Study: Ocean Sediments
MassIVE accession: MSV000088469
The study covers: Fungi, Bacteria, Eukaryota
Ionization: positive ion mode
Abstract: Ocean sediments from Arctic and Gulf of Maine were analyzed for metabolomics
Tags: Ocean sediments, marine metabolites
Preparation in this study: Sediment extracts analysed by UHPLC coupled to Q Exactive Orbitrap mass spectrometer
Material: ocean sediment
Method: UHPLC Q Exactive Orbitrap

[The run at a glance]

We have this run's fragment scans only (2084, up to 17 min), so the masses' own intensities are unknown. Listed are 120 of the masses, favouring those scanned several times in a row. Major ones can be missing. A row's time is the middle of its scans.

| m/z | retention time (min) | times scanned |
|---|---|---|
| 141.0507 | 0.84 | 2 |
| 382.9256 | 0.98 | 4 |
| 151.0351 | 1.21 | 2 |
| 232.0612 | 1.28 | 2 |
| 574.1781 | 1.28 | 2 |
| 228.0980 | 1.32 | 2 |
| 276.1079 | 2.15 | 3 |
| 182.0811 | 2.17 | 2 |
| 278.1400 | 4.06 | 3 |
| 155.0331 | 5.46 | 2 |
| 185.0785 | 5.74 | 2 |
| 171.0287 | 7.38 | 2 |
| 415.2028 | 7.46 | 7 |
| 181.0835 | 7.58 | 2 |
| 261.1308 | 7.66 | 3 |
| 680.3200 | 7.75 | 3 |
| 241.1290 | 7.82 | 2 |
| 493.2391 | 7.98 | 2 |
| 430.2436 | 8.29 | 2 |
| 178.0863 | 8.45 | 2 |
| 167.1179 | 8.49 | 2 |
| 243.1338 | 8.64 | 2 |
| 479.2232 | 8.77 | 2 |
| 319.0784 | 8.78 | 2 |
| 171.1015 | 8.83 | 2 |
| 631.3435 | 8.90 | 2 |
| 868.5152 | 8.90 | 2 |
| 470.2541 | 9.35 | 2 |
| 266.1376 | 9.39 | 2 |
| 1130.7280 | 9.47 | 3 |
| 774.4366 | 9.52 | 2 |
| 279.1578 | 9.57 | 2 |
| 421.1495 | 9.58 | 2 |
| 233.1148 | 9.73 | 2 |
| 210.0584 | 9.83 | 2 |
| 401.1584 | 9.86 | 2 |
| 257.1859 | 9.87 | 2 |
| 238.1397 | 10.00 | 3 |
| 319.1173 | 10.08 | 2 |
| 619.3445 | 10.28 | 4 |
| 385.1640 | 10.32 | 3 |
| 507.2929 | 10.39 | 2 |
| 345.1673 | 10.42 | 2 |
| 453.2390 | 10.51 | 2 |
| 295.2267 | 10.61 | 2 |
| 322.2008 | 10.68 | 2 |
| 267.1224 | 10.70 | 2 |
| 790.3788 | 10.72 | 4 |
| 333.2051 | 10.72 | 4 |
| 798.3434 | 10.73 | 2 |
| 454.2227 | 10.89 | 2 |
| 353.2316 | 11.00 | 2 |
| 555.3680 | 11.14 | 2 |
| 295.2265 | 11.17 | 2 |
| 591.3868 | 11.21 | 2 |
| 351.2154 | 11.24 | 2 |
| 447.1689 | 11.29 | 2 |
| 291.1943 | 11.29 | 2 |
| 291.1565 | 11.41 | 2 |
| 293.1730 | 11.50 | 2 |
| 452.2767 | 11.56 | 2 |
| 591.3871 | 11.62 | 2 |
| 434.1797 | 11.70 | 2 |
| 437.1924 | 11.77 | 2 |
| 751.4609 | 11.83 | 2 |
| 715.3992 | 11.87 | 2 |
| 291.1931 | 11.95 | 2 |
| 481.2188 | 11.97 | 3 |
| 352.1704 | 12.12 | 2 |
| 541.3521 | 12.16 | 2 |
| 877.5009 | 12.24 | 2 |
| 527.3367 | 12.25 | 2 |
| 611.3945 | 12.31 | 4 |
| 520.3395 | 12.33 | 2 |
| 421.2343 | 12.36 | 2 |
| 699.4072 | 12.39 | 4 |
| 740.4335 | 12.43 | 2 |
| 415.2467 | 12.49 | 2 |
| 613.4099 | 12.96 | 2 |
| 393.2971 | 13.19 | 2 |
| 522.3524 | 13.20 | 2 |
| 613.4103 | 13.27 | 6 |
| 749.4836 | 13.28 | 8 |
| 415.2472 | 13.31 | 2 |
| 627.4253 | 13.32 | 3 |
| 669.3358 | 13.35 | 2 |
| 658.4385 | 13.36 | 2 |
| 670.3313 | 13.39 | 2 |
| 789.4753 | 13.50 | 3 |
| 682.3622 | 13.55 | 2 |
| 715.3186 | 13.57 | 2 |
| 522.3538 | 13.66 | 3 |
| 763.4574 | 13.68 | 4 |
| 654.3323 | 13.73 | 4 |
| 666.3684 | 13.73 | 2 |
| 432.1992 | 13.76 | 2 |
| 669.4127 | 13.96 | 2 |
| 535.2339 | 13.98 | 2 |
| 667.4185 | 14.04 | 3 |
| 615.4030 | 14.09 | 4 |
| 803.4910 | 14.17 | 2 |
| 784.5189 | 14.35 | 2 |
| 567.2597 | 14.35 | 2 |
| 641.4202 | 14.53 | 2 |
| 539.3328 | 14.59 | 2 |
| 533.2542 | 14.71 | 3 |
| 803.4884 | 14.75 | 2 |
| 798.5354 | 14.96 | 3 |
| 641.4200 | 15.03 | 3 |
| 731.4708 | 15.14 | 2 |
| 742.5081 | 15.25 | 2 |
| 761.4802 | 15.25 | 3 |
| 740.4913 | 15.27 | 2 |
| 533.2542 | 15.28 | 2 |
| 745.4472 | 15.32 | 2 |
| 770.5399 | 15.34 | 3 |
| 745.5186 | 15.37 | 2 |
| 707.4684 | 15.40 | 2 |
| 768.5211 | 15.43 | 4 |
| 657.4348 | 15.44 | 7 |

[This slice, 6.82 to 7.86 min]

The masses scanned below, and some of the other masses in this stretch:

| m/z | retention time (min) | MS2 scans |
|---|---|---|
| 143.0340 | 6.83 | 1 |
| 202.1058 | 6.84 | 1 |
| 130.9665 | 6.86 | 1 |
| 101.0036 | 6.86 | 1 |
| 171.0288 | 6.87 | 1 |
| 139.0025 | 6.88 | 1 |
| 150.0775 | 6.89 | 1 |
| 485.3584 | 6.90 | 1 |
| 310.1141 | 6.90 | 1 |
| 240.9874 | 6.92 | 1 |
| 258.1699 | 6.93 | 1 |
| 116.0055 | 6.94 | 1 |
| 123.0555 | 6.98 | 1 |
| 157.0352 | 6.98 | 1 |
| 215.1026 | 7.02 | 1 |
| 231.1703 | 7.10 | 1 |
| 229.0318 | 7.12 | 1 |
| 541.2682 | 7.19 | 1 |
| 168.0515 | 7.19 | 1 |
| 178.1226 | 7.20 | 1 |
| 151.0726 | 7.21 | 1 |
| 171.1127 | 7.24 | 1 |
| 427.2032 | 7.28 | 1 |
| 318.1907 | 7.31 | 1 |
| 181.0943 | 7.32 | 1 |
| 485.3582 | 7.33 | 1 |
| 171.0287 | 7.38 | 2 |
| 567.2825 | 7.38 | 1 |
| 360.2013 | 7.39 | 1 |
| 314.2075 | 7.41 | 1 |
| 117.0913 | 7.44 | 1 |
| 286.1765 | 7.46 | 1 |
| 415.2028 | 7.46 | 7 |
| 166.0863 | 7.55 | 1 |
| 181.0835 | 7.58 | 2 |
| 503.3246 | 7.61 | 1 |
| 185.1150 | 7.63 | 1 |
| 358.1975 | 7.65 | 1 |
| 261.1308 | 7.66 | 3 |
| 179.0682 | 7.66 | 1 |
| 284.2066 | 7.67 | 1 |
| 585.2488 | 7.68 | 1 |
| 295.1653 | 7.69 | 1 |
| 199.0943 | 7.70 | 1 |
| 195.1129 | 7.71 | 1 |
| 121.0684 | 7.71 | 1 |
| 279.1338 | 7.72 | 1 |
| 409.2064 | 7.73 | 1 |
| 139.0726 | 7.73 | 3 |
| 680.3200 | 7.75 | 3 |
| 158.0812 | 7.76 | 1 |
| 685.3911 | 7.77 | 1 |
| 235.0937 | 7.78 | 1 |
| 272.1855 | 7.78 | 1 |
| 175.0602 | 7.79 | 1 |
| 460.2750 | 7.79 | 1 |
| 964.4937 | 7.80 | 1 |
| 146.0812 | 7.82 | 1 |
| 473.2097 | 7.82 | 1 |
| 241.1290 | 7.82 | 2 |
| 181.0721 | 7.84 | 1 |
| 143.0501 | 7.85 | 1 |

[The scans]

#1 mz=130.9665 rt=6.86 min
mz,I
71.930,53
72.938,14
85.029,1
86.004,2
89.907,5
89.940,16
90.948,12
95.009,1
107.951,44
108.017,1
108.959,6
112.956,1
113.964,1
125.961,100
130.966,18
Likely inorganic or metal-containing ion. Confidence 0.80.

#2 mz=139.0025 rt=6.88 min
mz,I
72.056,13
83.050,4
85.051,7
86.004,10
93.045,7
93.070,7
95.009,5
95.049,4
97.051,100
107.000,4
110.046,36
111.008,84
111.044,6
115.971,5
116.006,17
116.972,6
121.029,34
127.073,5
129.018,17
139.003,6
Composition C6H3O4+; not identified further.

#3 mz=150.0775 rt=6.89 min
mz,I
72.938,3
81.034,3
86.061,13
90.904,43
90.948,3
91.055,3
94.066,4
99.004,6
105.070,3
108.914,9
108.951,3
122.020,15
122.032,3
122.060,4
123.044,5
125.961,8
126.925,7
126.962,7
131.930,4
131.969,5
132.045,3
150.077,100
Tentative composition C6H8N5+.

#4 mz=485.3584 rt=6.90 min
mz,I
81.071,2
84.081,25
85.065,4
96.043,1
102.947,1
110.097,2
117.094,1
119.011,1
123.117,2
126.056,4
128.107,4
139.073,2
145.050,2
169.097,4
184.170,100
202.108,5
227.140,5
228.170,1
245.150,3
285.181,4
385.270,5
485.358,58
Tentative composition C26H49N2O6+. Confidence 0.50.
Chance of each structure for C26H48N2O6 [M+H]+:
0.16 CC1(C)CC(O)CC(C)(C)N1CCOC(=O)CCC(=O)OCCN1C(C)(C)CC(O)CC1(C)C (in silico)
0.84 something else
Peak formulas, by exact mass:
485.358 = C26H49N2O6+ precursor
385.270 = C20H37N2O5+
227.140 = C11H19N2O3+
202.108 = C9H16NO4+
184.170 = C11H22NO+
169.097 = C8H13N2O2+
84.081 = C5H10N+

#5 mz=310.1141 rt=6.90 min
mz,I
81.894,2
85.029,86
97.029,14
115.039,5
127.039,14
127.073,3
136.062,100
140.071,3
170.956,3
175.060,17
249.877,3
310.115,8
Likely formula C12H15N5O5 ([M+H]+, ion C12H16N5O5+). Confidence 0.99.
Chance of each structure for C12H15N5O5 [M+H]+:
0.24 CC(=O)OC1C(O)C(CO)OC1n1cnc2c(N)ncnc21
0.16 CC(=O)OC1C(CO)OC(n2cnc3c(N)ncnc32)C1O
0.60 something else
Peak formulas, by exact mass:
310.115 = C12H16N5O5+ precursor
175.060 = C7H11O5+
136.062 = C5H6N5+
127.039 = C6H7O3+
115.039 = C5H7O3+
97.029 = C5H5O2+
85.029 = C4H5O2+

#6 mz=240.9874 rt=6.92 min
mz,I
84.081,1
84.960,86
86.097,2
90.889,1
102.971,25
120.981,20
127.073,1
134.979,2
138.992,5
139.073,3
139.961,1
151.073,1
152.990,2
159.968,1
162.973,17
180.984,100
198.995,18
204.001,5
Likely inorganic or metal-containing ion. Confidence 0.80.

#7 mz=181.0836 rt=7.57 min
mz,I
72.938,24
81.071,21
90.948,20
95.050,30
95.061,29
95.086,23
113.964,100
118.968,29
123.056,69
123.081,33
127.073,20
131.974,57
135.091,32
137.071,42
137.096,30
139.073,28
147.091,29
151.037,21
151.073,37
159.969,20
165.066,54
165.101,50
Neutral losses: CH2O to 151.073, C2H2O to 139.073. Fragments with one fitting formula: 137.071 C7H9N2O+, 123.056 C6H7N2O+, 95.086 C7H11+, 81.071 C6H9+.

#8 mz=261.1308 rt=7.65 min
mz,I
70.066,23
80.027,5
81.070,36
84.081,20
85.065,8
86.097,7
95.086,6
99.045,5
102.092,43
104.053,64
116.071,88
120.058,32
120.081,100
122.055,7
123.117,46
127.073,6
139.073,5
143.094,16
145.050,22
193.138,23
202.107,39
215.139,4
Fragments with one fitting formula: 123.117 C9H15+, 120.081 C8H10N+, 116.071 C5H10NO2+, 102.092 C5H12NO+, 95.086 C7H11+, 86.097 C5H12N+, 85.065 C5H9O+, 84.081 C5H10N+, 81.070 C6H9+. Commonly read as 120.081 (phenylalanine immonium), 84.081 (lysine or pipecolate immonium), though other structures fit.

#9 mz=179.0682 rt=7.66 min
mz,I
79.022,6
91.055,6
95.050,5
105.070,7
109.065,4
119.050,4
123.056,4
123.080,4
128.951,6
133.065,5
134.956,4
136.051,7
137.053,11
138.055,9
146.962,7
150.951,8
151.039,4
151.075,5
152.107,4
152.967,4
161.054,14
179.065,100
Neutral losses: CO to 151.075. Fragments with one fitting formula: 138.055 C7H8NO2+, 136.051 C6H6N3O+, 123.080 C8H11O+, 123.056 C6H7N2O+, 109.065 C7H9O+, 95.050 C6H7O+.

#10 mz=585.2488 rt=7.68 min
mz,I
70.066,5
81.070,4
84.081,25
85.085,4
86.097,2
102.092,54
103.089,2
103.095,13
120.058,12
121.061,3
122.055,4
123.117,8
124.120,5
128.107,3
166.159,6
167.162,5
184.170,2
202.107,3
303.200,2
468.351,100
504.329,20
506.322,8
Fragments with one fitting formula: 123.117 C9H15+, 102.092 C5H12NO+, 84.081 C5H10N+, 70.066 C4H8N+. Commonly read as 84.081 (lysine or pipecolate immonium), though other structures fit.

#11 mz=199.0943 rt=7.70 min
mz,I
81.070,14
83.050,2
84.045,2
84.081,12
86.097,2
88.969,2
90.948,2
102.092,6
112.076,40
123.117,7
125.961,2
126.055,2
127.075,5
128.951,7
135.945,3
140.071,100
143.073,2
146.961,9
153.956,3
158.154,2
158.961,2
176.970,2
Fragments with one fitting formula: 140.071 C7H10NO2+, 127.075 C7H11O2+.

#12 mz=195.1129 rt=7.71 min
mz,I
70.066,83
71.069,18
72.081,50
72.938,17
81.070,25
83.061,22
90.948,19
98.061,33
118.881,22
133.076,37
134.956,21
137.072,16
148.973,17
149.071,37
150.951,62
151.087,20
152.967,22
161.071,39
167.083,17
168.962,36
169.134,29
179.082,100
Tentative composition C10H15N2O2+. A better scan would help confirm this. Confidence 0.78.
Peak formulas, by exact mass:
179.082 = C9H11N2O2+ (CH4 lost)
167.083 = C8H11N2O2+ (C2H4 lost)
161.071 = C9H9N2O+
151.087 = C8H11N2O+ (C2H4O lost)
149.071 = C8H9N2O+ (C2H6O lost)
137.072 = C7H9N2O+ (C3H6O lost)
133.076 = C8H9N2+ (C2H6O2 lost)
98.061 = C5H8NO+ (C5H7NO lost)
83.061 = C4H7N2+
81.070 = C6H9+
72.081 = C4H10N+
70.066 = C4H8N+

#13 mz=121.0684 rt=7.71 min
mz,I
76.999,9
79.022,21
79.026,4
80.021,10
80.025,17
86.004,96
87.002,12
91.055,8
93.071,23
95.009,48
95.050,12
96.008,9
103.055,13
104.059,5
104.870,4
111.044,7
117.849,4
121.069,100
Neutral losses: C3H6 to 79.022.

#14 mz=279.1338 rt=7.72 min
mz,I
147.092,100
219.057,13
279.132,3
[M+H]+ of C14H18N2O4, probably alpha-ribazole, Cc1cc2ncn(C3OC(CO)C(O)C3O)c2cc1C. Confidence 0.79.
Chance of each structure for C14H18N2O4 [M+H]+:
0.79 alpha-ribazole, Cc1cc2ncn(C3OC(CO)C(O)C3O)c2cc1C
0.21 something else
Peak formulas, by exact mass:
279.132 = C14H19N2O4+ precursor
147.092 = C9H11N2+ (*n1cnc2cc(C)c(C)cc21)

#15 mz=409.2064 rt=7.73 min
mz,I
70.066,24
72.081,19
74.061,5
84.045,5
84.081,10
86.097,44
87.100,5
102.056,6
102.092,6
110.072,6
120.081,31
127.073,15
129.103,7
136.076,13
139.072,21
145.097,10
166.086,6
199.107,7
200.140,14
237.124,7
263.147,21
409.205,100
Fragments with one fitting formula: 145.097 C6H13N2O2+, 136.076 C8H10NO+, 129.103 C6H13N2O+, 120.081 C8H10N+, 110.072 C5H8N3+, 102.092 C5H12NO+, 102.056 C4H8NO2+, 86.097 C5H12N+, 84.081 C5H10N+, 84.045 C4H6NO+, 74.061 C3H8NO+, 72.081 C4H10N+, 70.066 C4H8N+. Commonly read as 136.076 (tyrosine immonium), 120.081 (phenylalanine immonium), 86.097 (leucine or isoleucine immonium), though other structures fit.

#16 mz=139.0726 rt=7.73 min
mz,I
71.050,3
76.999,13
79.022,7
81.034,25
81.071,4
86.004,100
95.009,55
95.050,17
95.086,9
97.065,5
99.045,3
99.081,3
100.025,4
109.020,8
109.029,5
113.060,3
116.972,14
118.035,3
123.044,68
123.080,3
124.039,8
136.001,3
Fragments with one fitting formula: 97.065 C6H9O+, 95.050 C6H7O+.

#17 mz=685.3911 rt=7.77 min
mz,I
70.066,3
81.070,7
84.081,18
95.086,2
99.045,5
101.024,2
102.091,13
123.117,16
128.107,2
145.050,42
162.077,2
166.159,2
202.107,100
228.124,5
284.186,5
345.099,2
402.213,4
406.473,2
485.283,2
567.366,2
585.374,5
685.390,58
Tentative composition C34H57N2O12+. Confidence 0.67.
Chance of each structure for C34H56N2O12 [M+H]+:
0.19 CC1(C)CC(OC(=O)CCC(=O)OC2CC(C)(C)N(CCOC(=O)CCC(=O)O)C(C)(C)C2)CC(C)(C)N1CCOC(=O)CCC(=O)O (in silico)
0.81 something else
Peak formulas, by exact mass:
685.390 = C34H57N2O12+ precursor
284.186 = C15H26NO4+
228.124 = C11H18NO4+
202.107 = C9H16NO4+
145.050 = C6H9O4+
123.117 = C9H15+
102.091 = C5H12NO+
99.045 = C5H7O2+
84.081 = C5H10N+
81.070 = C6H9+

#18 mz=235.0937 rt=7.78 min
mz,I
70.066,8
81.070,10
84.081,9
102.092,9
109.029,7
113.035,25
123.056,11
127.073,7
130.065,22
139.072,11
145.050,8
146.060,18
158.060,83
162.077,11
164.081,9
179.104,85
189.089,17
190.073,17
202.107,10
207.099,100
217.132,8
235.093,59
Neutral losses: CO to 207.099, CH3NO to 190.073, CH2O2 to 189.089. Fragments with one fitting formula: 162.077 C7H8N5+, 158.060 C10H8NO+, 145.050 C6H9O4+, 130.065 C9H8N+, 113.035 C4H5N2O2+, 109.029 C6H5O2+, 102.092 C5H12NO+, 81.070 C6H9+, 70.066 C4H8N+. Commonly read as 130.065 (indole methylene), though other structures fit.

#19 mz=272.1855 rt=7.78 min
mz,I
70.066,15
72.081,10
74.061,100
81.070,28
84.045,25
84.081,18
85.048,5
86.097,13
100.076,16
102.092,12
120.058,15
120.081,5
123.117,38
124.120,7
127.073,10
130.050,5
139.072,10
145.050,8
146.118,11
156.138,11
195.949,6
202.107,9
Likely formula C14H25NO4 ([M+H]+, ion C14H26NO4+). Confidence 0.84.
Peak formulas, by exact mass:
202.107 = C9H16NO4+ (C5H10 lost)
156.138 = C9H18NO+
146.118 = C7H16NO2+
145.050 = C6H9O4+
130.050 = C5H8NO3+
123.117 = C9H15+
120.081 = C8H10N+
120.058 = C8H8O+•
102.092 = C5H12NO+
100.076 = C5H10NO+
86.097 = C5H12N+
84.081 = C5H10N+
84.045 = C4H6NO+
81.070 = C6H9+
74.061 = C3H8NO+
72.081 = C4H10N+
70.066 = C4H8N+

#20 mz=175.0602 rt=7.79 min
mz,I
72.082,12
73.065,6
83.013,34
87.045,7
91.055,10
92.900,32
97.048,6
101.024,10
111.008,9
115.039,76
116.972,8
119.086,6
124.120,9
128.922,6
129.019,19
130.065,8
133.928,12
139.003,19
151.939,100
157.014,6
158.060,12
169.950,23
Composition C7H11O5+; not identified further. A better scan would help confirm this.

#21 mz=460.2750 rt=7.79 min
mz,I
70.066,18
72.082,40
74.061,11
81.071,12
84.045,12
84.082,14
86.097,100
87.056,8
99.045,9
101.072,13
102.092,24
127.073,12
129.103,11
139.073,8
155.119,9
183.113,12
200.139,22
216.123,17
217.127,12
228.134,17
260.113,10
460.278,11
[M+H]+ of C20H37N5O7; a weak lead is CCC(C)C(NC(=O)C(NC(=O)C(CC(N)=O)NC(=O)C(N)CC(C)C)C(C)O)C(=O)O or something close to it. Confidence 0.51.
Peak formulas, by exact mass:
460.278 = C20H38N5O7+ precursor
260.113 = C11H18NO6+
228.134 = C10H18N3O3+
216.123 = C10H18NO4+
200.139 = C9H18N3O2+
183.113 = C9H15N2O2+
155.119 = C8H15N2O+
129.103 = C6H13N2O+
102.092 = C5H12NO+
101.072 = C4H9N2O+
99.045 = C5H7O2+
87.056 = C3H7N2O+
86.097 = C5H12N+
84.082 = C5H10N+
84.045 = C4H6NO+
81.071 = C6H9+
74.061 = C3H8NO+
72.082 = C4H10N+
70.066 = C4H8N+

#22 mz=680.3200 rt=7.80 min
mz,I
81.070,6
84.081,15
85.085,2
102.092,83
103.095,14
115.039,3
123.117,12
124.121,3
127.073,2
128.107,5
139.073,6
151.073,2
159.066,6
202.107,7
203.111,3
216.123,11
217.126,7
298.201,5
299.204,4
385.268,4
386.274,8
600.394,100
Fragments with one fitting formula: 159.066 C7H11O4+, 123.117 C9H15+, 102.092 C5H12NO+, 84.081 C5H10N+, 81.070 C6H9+. Commonly read as 84.081 (lysine or pipecolate immonium), though other structures fit.

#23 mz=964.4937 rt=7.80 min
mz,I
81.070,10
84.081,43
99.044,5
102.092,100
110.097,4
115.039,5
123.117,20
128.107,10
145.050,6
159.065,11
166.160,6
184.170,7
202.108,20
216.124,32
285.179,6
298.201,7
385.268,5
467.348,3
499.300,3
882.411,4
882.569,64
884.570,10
Fragments with one fitting formula: 166.160 C11H20N+, 128.107 C7H14NO+, 123.117 C9H15+, 115.039 C5H7O3+, 102.092 C5H12NO+, 99.044 C5H7O2+, 84.081 C5H10N+, 81.070 C6H9+. Commonly read as 84.081 (lysine or pipecolate immonium), though other structures fit.

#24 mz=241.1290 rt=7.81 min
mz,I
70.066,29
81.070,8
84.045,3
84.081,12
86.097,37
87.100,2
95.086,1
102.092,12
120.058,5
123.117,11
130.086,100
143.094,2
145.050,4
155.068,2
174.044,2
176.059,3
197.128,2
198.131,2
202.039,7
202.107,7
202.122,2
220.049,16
Candidate ion formulas, none certain: C10H17N4O3+ 0.38. Fragments with one fitting formula: 130.086 C6H12NO2+, 102.092 C5H12NO+, 86.097 C5H12N+, 84.081 C5H10N+, 70.066 C4H8N+. Commonly read as 86.097 (leucine or isoleucine immonium), 70.066 (proline immonium), though other structures fit.

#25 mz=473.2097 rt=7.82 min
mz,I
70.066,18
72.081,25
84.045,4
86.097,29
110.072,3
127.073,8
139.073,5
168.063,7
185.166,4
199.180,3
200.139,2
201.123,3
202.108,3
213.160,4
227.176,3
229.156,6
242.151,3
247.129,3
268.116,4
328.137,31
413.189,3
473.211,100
Fragments with one fitting formula: 110.072 C5H8N3+, 86.097 C5H12N+, 84.045 C4H6NO+, 72.081 C4H10N+. Commonly read as 86.097 (leucine or isoleucine immonium), though other structures fit.

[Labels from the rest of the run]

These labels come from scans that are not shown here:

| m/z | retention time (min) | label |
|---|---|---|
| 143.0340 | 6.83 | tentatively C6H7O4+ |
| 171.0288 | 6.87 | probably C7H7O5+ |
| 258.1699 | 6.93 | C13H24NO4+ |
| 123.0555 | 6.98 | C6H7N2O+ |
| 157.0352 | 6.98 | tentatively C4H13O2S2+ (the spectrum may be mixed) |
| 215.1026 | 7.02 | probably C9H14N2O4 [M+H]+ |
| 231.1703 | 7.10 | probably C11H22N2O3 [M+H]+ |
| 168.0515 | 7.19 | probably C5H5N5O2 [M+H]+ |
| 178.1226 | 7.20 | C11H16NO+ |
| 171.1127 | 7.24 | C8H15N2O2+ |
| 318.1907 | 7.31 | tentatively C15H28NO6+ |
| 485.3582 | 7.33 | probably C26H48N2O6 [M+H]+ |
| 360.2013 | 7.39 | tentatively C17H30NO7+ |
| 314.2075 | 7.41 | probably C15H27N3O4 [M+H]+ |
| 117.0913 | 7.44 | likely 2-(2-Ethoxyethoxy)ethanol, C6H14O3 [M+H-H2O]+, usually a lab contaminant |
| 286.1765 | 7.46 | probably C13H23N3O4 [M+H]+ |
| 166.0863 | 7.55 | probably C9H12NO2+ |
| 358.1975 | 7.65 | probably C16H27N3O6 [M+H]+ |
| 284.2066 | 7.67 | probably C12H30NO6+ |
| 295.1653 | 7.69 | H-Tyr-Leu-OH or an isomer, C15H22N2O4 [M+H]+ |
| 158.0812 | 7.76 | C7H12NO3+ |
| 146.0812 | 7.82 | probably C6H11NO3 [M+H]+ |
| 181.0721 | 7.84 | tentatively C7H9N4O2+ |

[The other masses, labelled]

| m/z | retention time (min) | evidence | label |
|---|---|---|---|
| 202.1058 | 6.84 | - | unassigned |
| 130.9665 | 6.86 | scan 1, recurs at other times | probably an inorganic or metal-containing ion (perhaps background, or a peak's tail) |
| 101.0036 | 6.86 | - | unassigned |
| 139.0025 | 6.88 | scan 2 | probably C6H3O4+ |
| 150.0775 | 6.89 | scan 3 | tentatively C6H8N5+ |
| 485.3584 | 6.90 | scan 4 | tentatively C26H49N2O6+ |
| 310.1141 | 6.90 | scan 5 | probably C12H15N5O5 [M+H]+ |
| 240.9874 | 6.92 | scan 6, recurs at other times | probably an inorganic or metal-containing ion (perhaps background, or a peak's tail) |
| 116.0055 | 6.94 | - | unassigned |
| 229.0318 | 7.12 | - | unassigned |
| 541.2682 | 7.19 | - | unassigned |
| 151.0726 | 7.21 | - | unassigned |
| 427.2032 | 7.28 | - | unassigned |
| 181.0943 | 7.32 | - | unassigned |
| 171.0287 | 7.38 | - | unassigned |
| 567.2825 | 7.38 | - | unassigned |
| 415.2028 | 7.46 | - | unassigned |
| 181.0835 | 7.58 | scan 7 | unassigned |
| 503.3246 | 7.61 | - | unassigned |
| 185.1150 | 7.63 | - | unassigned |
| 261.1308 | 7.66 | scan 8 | unassigned |
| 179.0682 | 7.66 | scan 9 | unassigned |
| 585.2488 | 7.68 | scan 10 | unassigned |
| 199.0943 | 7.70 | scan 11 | unassigned |
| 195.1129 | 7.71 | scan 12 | tentatively C10H15N2O2+ |
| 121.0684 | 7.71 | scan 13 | unassigned |
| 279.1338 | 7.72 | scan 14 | likely alpha-ribazole, C14H18N2O4 [M+H]+ |
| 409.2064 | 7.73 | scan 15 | unassigned |
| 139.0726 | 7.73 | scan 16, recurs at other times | unassigned (perhaps background, or a peak's tail) |
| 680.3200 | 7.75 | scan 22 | unassigned |
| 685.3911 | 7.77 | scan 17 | tentatively C34H57N2O12+ |
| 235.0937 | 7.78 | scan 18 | unassigned |
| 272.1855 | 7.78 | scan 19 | probably C14H25NO4 [M+H]+ |
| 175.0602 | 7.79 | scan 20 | probably C7H11O5+ |
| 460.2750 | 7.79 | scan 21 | tentatively CCC(C)C(NC(=O)C(NC(=O)C(CC(N)=O)NC(=O)C(N)CC(C)C)C(C)O)C(=O)O or an isomer, C20H37N5O7 [M+H]+ |
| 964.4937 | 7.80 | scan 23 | unassigned |
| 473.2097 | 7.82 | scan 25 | unassigned |
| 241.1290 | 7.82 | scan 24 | unassigned |
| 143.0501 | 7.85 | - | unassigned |